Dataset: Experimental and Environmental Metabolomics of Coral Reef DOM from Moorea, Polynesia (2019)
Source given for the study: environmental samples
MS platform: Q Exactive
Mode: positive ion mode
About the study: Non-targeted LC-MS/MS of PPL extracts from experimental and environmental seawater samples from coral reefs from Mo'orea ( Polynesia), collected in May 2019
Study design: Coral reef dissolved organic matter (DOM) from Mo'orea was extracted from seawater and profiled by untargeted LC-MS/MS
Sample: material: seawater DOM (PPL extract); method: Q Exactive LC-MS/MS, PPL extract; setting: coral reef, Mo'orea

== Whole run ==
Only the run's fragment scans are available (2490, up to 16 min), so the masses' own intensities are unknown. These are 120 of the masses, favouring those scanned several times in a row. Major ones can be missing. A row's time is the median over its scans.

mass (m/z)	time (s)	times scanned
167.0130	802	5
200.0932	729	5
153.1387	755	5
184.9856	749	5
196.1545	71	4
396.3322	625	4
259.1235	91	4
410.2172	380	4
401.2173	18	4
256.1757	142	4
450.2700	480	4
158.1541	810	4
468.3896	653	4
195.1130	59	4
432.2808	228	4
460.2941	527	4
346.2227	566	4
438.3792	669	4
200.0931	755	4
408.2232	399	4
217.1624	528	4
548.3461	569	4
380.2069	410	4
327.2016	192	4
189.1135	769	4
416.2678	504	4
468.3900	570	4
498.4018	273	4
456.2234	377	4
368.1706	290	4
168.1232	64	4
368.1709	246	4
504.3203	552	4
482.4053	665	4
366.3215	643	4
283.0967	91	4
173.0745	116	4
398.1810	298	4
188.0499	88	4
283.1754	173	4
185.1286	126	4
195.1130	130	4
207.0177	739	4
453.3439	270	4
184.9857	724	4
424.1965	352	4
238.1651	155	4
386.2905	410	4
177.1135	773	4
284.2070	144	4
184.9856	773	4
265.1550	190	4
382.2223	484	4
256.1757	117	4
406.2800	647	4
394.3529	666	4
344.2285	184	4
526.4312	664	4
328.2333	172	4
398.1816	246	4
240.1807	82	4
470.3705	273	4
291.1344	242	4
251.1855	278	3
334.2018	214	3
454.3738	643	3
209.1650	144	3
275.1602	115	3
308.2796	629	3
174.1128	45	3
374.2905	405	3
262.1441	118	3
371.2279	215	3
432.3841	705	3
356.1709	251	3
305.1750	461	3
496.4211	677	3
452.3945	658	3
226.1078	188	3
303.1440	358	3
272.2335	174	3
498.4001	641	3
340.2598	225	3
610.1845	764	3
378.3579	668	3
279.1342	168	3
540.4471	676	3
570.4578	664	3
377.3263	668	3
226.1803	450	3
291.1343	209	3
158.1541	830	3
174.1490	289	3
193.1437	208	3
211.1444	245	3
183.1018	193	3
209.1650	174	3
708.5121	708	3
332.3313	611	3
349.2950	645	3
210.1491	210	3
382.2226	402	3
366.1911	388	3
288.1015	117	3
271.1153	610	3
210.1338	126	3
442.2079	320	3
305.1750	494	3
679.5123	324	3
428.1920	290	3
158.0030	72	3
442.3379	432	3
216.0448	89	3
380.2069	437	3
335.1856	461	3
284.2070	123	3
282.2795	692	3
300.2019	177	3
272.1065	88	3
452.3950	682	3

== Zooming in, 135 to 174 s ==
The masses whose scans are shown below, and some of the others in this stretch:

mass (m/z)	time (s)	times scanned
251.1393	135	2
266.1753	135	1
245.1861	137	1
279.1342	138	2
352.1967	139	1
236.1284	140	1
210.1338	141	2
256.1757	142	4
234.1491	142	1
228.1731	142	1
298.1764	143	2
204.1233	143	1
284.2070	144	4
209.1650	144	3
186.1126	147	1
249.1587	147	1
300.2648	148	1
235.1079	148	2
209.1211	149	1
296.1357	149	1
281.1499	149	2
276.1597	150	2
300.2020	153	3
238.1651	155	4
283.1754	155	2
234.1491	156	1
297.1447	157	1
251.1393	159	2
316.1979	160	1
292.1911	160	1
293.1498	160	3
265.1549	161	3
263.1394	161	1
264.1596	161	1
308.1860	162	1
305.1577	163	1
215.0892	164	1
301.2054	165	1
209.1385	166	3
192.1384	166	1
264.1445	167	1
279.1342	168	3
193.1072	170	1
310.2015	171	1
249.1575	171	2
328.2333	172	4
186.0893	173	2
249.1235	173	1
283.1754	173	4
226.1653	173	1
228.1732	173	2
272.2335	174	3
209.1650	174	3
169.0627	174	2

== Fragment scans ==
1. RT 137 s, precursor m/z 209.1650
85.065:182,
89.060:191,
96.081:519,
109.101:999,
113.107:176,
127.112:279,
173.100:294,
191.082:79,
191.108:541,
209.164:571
Best ion formula, uncertain: C12H21N2O+. A better scan would help confirm this.
Peak formulas, by exact mass: 85.065: C5H9O+ (loss of C7H12N2) | 96.081: C6H10N+ (loss of C6H11NO) | 109.101: C8H13+ (loss of C4H8N2O) | 113.107: C6H13N2+ (loss of C6H8O) | 127.112: C8H15O+ (loss of C4H6N2) | 209.164: precursor

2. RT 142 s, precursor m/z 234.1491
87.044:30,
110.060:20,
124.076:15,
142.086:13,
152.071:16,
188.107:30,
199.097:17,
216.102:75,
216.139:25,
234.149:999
Composition C14H20NO2+; not identified further.
Peak formulas, by exact mass: 87.044: C4H7O2+ (loss of C10H13N) | 110.060: C6H8NO+ (loss of C8H12O) | 124.076: C7H10NO+ (loss of C7H10O) | 142.086: C7H12NO2+ (loss of C7H8) | 152.071: C8H10NO2+ (loss of C6H10) | 188.107: C12H14NO+ (loss of C2H6O) | 216.139: C14H18NO+ (loss of H2O) | 234.149: precursor

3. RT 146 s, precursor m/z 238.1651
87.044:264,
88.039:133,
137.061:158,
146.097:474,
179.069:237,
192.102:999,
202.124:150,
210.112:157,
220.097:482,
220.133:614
Best ion formula, uncertain: C10H24NO5+. A better scan would help confirm this.

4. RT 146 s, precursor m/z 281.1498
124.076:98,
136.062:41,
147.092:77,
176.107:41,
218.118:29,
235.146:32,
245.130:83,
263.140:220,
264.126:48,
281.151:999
Composition C14H21N2O4+; not identified further. A better scan would help confirm this.
Peak formulas, by exact mass: 124.076: C7H10NO+ (loss of C7H11NO3) | 136.062: C7H8N2O+• | 147.092: C9H11N2+ (loss of C5H10O4) | 176.107: C11H14NO+ (loss of C3H7NO3) | 218.118: C13H16NO2+ (loss of CH5NO2) | 263.140: C14H19N2O3+ (loss of H2O) | 281.151: precursor

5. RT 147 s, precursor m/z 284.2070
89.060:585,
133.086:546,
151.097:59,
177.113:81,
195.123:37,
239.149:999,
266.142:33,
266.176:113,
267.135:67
[M+NH4]+ of C12H26O6; best candidate, uncertain: 3,6,9,12,15-Pentaoxaheptadecan-1-ol, CCOCCOCCOCCOCCOCCO.
Structure candidates for C12H26O6 [M+NH4]+, most likely first: 3,6,9,12,15-Pentaoxaheptadecan-1-ol, CCOCCOCCOCCOCCOCCO: 0.54 | other: 0.46
Peak formulas, by exact mass: 89.060: C4H9O2+ | 133.086: C6H13O3+ | 151.097: C6H15O4+ (loss of C6H15NO2) | 239.149: C10H23O6+ (loss of C2H7N)

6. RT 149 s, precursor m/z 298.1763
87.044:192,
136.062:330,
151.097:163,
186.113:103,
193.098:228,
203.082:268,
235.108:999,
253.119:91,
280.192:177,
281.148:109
Best ion formula, uncertain: C14H24N3O4+.
Peak formulas, by exact mass: 87.044: C4H7O2+ | 151.097: C6H15O4+ (loss of C8H9N3) | 186.113: C9H16NO3+ (loss of C5H8N2O) | 193.098: C10H13N2O2+ (loss of C4H11NO2) | 203.082: C11H11N2O2+ | 235.108: C12H15N2O3+ | 253.119: C12H17N2O4+ (loss of C2H7N)

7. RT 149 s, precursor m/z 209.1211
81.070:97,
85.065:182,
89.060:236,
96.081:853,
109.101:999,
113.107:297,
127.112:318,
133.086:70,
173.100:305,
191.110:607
Likely formula C9H20O3S ([M+H]+, ion C9H21O3S+).
Peak formulas, by exact mass: 81.070: C6H9+ | 85.065: C5H9O+ | 89.060: C4H9O2+ (loss of C5H12OS) | 109.101: C8H13+ | 127.112: C8H15O+ | 133.086: C6H13O3+ (loss of C3H8S) | 173.100: C9H17OS+ (loss of 2 H2O) | 191.110: C9H19O2S+ (loss of H2O)

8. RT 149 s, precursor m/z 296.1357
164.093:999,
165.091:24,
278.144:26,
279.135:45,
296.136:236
Likely formula C12H17N5O4 ([M+H]+, ion C12H18N5O4+).
Structure candidates for C12H17N5O4 [M+H]+, most likely first: N6,N6-Dimethyladenosine, CN(C)c1ncnc2c1ncn2C1OC(CO)C(O)C1O: 0.11 | n6-ethyladenosine, CCNc1ncnc2c1ncn2C1OC(CO)C(O)C1O: 0.07 | other: 0.82
Peak formulas, by exact mass: 164.093: C7H10N5+ (loss of C5H8O4) | 296.136: precursor

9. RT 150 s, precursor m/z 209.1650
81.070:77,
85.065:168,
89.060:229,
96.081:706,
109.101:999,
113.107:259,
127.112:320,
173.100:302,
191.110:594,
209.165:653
Best ion formula, uncertain: C12H21N2O+. A better scan would help confirm this.
Peak formulas, by exact mass: 81.070: C6H9+ (loss of C6H12N2O) | 85.065: C5H9O+ (loss of C7H12N2) | 96.081: C6H10N+ (loss of C6H11NO) | 109.101: C8H13+ (loss of C4H8N2O) | 113.107: C6H13N2+ (loss of C6H8O) | 127.112: C8H15O+ (loss of C4H6N2) | 209.165: precursor

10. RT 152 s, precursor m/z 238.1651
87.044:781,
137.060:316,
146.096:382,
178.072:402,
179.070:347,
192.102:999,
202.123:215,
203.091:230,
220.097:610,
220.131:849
Best ion formula, uncertain: C10H24NO5+. A better scan would help confirm this.

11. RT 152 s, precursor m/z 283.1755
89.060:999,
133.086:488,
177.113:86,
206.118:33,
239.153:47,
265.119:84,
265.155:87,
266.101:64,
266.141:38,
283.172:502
By mass alone: 133.086 C6H13O3+, 89.060 C4H9O2+. Candidate ion formulas, none certain: C12H27O7+, score 0.40. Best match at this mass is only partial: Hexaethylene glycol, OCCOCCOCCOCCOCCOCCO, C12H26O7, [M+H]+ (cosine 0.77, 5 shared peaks).

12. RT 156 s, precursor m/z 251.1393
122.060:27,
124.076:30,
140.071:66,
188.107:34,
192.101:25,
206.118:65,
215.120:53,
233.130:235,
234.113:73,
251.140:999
Composition C13H19N2O3+; not identified further.
Peak formulas, by exact mass: 122.060: C7H8NO+ (loss of C6H11NO2) | 124.076: C7H10NO+ (loss of C6H9NO2) | 140.071: C7H10NO2+ (loss of C6H9NO) | 188.107: C12H14NO+ (loss of CH5NO2) | 192.101: C11H14NO2+ (loss of C2H5NO) | 206.118: C12H16NO2+ (loss of CH3NO) | 234.113: C13H16NO3+ (loss of NH3) | 251.140: precursor

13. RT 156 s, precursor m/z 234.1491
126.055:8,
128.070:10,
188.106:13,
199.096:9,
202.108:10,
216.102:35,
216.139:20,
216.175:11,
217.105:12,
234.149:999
Best ion formula, uncertain: C14H20NO2+.
Peak formulas, by exact mass: 126.055: C6H8NO2+ (loss of C8H12) | 128.070: C6H10NO2+ (loss of C8H10) | 216.139: C14H18NO+ (loss of H2O) | 234.149: precursor

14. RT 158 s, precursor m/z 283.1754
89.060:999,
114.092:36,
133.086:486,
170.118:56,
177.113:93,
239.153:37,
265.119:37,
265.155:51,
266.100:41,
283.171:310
[M+H]+ of C12H26O7, probably Hexaethylene glycol, OCCOCCOCCOCCOCCOCCO.
Structure candidates for C12H26O7 [M+H]+, most likely first: Hexaethylene glycol, OCCOCCOCCOCCOCCOCCO: 0.83 | other: 0.17
Peak formulas, by exact mass: 89.060: C4H9O2+ from *CCOCCO | 133.086: C6H13O3+ from *CCOCCOCCO | 177.113: C8H17O4+ from *CCOCCOCCOCCO

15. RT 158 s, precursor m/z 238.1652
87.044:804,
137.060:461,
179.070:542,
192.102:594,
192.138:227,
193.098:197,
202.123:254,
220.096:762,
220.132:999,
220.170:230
Best ion formula, uncertain: C10H24NO5+. This ion alone may not settle the call.

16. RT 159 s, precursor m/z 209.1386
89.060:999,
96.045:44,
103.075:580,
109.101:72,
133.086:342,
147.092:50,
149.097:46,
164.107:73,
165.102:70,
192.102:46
[M+H]+ of C9H20O5, probably COCCOCCOCCOCCO. Likely class: Organooxygen compounds.
Structure candidates for C9H20O5 [M+H]+, most likely first: COCCOCCOCCOCCO: 0.79 | other: 0.21
Peak formulas, by exact mass: 89.060: C4H9O2+ (loss of C5H12O3) | 103.075: C5H11O2+ from *CCOCCOC | 109.101: C8H13+ | 133.086: C6H13O3+ (loss of C3H8O2)

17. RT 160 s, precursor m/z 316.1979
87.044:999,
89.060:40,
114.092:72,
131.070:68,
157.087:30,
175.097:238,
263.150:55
By mass alone: 114.092 C6H12NO+, 87.044 C4H7O2+.

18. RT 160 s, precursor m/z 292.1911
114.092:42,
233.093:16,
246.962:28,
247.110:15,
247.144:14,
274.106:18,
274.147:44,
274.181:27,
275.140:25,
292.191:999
Best ion formula, uncertain: C17H26NO3+.
Peak formulas, by exact mass: 114.092: C6H12NO+ (loss of C11H14O2) | 274.181: C17H24NO2+ (loss of H2O) | 292.191: precursor

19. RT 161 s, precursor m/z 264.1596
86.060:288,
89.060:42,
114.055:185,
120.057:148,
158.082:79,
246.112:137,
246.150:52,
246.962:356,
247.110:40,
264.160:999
Likely formula C15H21NO3 ([M+H]+, ion C15H22NO3+).
Peak formulas, by exact mass: 86.060: C4H8NO+ (loss of C11H14O2) | 114.055: C5H8NO2+ (loss of C10H14O) | 120.057: C8H8O+• | 158.082: C7H12NO3+ (loss of C8H10) | 246.150: C15H20NO2+ (loss of H2O) | 264.160: precursor

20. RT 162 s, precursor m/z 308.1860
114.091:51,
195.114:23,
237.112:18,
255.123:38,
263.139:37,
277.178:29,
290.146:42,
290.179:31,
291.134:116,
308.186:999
Best ion formula, uncertain: C17H26NO4+. This ion alone may not settle the call.

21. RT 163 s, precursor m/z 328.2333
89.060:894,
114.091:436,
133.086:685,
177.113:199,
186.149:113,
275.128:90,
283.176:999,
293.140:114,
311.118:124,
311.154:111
Best ion formula, uncertain: C14H34NO7+.
Peak formulas, by exact mass: 89.060: C4H9O2+ | 133.086: C6H13O3+ | 177.113: C8H17O4+ | 283.176: C12H27O7+ (loss of C2H7N)

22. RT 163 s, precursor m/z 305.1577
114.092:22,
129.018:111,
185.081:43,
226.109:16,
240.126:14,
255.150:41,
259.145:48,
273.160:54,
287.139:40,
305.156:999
Composition C12H26NaO7+; not identified further. This ion alone may not settle the call.

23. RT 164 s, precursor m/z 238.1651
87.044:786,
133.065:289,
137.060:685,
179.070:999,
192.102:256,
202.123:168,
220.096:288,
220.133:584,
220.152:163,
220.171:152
Composition C10H24NO5+; not identified further. This ion alone may not settle the call.

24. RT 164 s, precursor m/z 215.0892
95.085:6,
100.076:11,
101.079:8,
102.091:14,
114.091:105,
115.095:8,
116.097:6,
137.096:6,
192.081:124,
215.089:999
Composition C8H16NaO5+; not identified further. This ion alone may not settle the call.

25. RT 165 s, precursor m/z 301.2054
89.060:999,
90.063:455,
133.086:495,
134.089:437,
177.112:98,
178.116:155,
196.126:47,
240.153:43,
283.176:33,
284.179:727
Best ion formula, uncertain: C12H30NO7+. The selected precursor is its M+1 isotope peak.

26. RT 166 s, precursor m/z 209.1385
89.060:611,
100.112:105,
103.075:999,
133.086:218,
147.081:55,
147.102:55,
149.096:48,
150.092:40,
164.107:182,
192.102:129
[M+H]+ of C9H20O5, probably COCCOCCOCCOCCO.
Structure candidates for C9H20O5 [M+H]+, most likely first: COCCOCCOCCOCCO: 0.79 | other: 0.21
Peak formulas, by exact mass: 89.060: C4H9O2+ (loss of C5H12O3) | 103.075: C5H11O2+ from *CCOCCOC | 133.086: C6H13O3+ (loss of C3H8O2) | 147.102: C7H15O3+ from *CCOCCOCCOC

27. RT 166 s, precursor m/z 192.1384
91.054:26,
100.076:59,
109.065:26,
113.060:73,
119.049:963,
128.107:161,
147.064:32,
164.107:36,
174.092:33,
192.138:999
C12H17NO, seen as [M+H]+; assigned to DEET, CCN(CC)C(=O)c1cccc(C)c1.
Structure candidates for C12H17NO [M+H]+, most likely first: DEET, CCN(CC)C(=O)c1cccc(C)c1: 0.91 | other: 0.09
Peak formulas, by exact mass: 100.076: C5H10NO+ from *C(=O)N(CC)CC | 119.049: C8H7O+ from *C(=O)c1cccc(C)c1 | 128.107: C7H14NO+ (loss of C5H4) | 192.138: precursor

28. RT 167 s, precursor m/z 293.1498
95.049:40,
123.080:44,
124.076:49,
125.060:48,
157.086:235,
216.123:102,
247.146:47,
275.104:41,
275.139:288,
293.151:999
Composition C15H21N2O4+; not identified further.
Peak formulas, by exact mass: 95.049: C6H7O+ (loss of C9H14N2O3) | 123.080: C8H11O+ (loss of C7H10N2O3) | 124.076: C7H10NO+ (loss of C8H11NO3) | 125.060: C7H9O2+ (loss of C8H12N2O2) | 157.086: C8H13O3+ (loss of C7H8N2O) | 216.123: C10H18NO4+ (loss of C5H3N) | 275.139: C15H19N2O3+ (loss of H2O) | 293.151: precursor

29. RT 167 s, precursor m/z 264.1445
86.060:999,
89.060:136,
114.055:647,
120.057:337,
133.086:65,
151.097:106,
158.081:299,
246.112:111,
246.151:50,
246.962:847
Likely formula C11H21NO6 ([M+H]+, ion C11H22NO6+).
Peak formulas, by exact mass: 86.060: C4H8NO+ (loss of C7H14O5) | 89.060: C4H9O2+ (loss of C7H13NO4) | 114.055: C5H8NO2+ (loss of C6H14O4) | 120.057: C8H8O+• | 133.086: C6H13O3+ (loss of C5H9NO3) | 151.097: C6H15O4+ (loss of C5H7NO2) | 158.081: C7H12NO3+ (loss of C4H10O3)

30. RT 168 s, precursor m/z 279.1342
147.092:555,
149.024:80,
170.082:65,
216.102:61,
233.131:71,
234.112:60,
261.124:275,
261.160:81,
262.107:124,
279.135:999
Likely formula C14H18N2O4 ([M+H]+, ion C14H19N2O4+).
Peak formulas, by exact mass: 147.092: C9H11N2+ (loss of C5H8O4) | 149.024: C8H5O3+ (loss of C6H14N2O) | 170.082: C8H12NO3+ (loss of C6H7NO) | 216.102: C13H14NO2+ (loss of CH5NO2) | 234.112: C13H16NO3+ (loss of CH3NO) | 261.124: C14H17N2O3+ (loss of H2O) | 279.135: precursor

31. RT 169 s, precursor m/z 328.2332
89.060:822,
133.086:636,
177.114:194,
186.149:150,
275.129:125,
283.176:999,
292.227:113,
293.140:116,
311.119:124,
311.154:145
Likely formula C14H30O7 ([M+NH4]+, ion C14H34NO7+). A better scan would help confirm this.
Peak formulas, by exact mass: 89.060: C4H9O2+ | 133.086: C6H13O3+ | 283.176: C12H27O7+ (loss of C2H7N)

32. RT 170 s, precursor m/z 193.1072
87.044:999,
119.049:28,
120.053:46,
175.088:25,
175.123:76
Likely formula C8H16O5 ([M+H]+, ion C8H17O5+).
Structure candidates for C8H16O5 [M+H]+, most likely first: 2-[2-(2-hydroxyethoxy)ethoxy]ethyl acetate, CC(=O)OCCOCCOCCO: 0.31 | other: 0.69
Peak formulas, by exact mass: 87.044: C4H7O2+ (loss of C4H10O3)

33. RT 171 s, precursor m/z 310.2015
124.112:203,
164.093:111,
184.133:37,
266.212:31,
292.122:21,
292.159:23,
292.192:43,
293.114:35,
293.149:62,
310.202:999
Best ion formula, uncertain: C17H28NO4+.
Peak formulas, by exact mass: 124.112: C8H14N+ (loss of C9H14O4) | 184.133: C10H18NO2+ (loss of C7H10O2) | 266.212: C16H28NO2+ (loss of CO2) | 292.192: C17H26NO3+ (loss of H2O) | 310.202: precursor

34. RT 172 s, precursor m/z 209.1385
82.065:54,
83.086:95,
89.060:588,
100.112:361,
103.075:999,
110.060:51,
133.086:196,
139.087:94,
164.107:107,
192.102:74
[M+H]+ of C9H20O5; best candidate, uncertain: COCCOCCOCCOCCO.
Structure candidates for C9H20O5 [M+H]+, most likely first: COCCOCCOCCOCCO: 0.57 | other: 0.43
Peak formulas, by exact mass: 83.086: C6H11+ | 89.060: C4H9O2+ (loss of C5H12O3) | 103.075: C5H11O2+ (loss of C4H10O3) | 133.086: C6H13O3+ (loss of C3H8O2)

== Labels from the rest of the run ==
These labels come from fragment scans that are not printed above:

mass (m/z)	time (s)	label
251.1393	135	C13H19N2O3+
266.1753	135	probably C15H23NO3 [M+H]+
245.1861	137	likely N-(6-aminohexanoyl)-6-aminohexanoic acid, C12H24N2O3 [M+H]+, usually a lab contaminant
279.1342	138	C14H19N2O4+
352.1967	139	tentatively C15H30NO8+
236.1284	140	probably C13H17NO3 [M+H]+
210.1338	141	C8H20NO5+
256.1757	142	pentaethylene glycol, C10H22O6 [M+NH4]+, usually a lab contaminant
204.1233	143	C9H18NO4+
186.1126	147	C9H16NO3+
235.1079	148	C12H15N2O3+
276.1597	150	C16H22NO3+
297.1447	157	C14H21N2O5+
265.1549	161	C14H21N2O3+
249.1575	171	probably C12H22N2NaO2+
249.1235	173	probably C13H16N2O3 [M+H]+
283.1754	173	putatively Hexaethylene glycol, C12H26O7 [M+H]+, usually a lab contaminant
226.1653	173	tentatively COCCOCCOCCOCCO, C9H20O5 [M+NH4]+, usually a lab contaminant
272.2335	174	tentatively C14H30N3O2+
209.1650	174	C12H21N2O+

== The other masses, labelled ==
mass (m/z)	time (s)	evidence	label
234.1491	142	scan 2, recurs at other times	C14H20NO2+ (perhaps background, or a peak's tail)
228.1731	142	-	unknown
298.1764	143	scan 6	tentatively C14H24N3O4+
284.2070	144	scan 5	tentatively 3,6,9,12,15-Pentaoxaheptadecan-1-ol, C12H26O6 [M+NH4]+, usually a lab contaminant
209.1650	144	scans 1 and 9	tentatively C12H21N2O+
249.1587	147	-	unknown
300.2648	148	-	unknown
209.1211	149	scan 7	probably C9H20O3S [M+H]+
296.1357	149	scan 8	probably C12H17N5O4 [M+H]+
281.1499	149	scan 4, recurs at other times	probably C14H21N2O4+ (perhaps background, or a peak's tail)
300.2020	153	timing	probably [M+NH4]+ of the molecule that gives 283.1754 (likely Hexaethylene glycol), usually a lab contaminant
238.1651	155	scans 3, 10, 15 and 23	tentatively C10H24NO5+
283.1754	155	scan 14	likely Hexaethylene glycol, C12H26O7 [M+H]+, usually a lab contaminant
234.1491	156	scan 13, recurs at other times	tentatively C14H20NO2+ (perhaps background, or a peak's tail)
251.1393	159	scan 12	C13H19N2O3+
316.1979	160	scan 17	unknown
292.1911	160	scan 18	tentatively C17H26NO3+
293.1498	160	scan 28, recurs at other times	C15H21N2O4+ (perhaps background, or a peak's tail)
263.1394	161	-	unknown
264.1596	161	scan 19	probably C15H21NO3 [M+H]+
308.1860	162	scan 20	tentatively C17H26NO4+
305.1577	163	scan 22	probably C12H26NaO7+
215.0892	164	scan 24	probably C8H16NaO5+
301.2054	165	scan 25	perhaps an isotope peak of C12H30NO7+
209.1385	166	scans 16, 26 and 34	likely COCCOCCOCCOCCO, C9H20O5 [M+H]+, usually a lab contaminant
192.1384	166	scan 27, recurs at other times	DEET, C12H17NO [M+H]+ (perhaps background, or a peak's tail)
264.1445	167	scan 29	probably C11H21NO6 [M+H]+
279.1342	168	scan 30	probably C14H18N2O4 [M+H]+
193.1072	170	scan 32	probably C8H16O5 [M+H]+
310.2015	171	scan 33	tentatively C17H28NO4+
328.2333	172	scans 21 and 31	probably C14H30O7 [M+NH4]+, in a PEG-type series, so probably a contaminant
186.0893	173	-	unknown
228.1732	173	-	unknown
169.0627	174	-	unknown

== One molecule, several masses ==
- At 155 s, 2 masses probably come from one molecule, likely Hexaethylene glycol (C12H26O7), usually a lab contaminant: 283.1754 [M+H]+ and 300.2020 [M+NH4]+.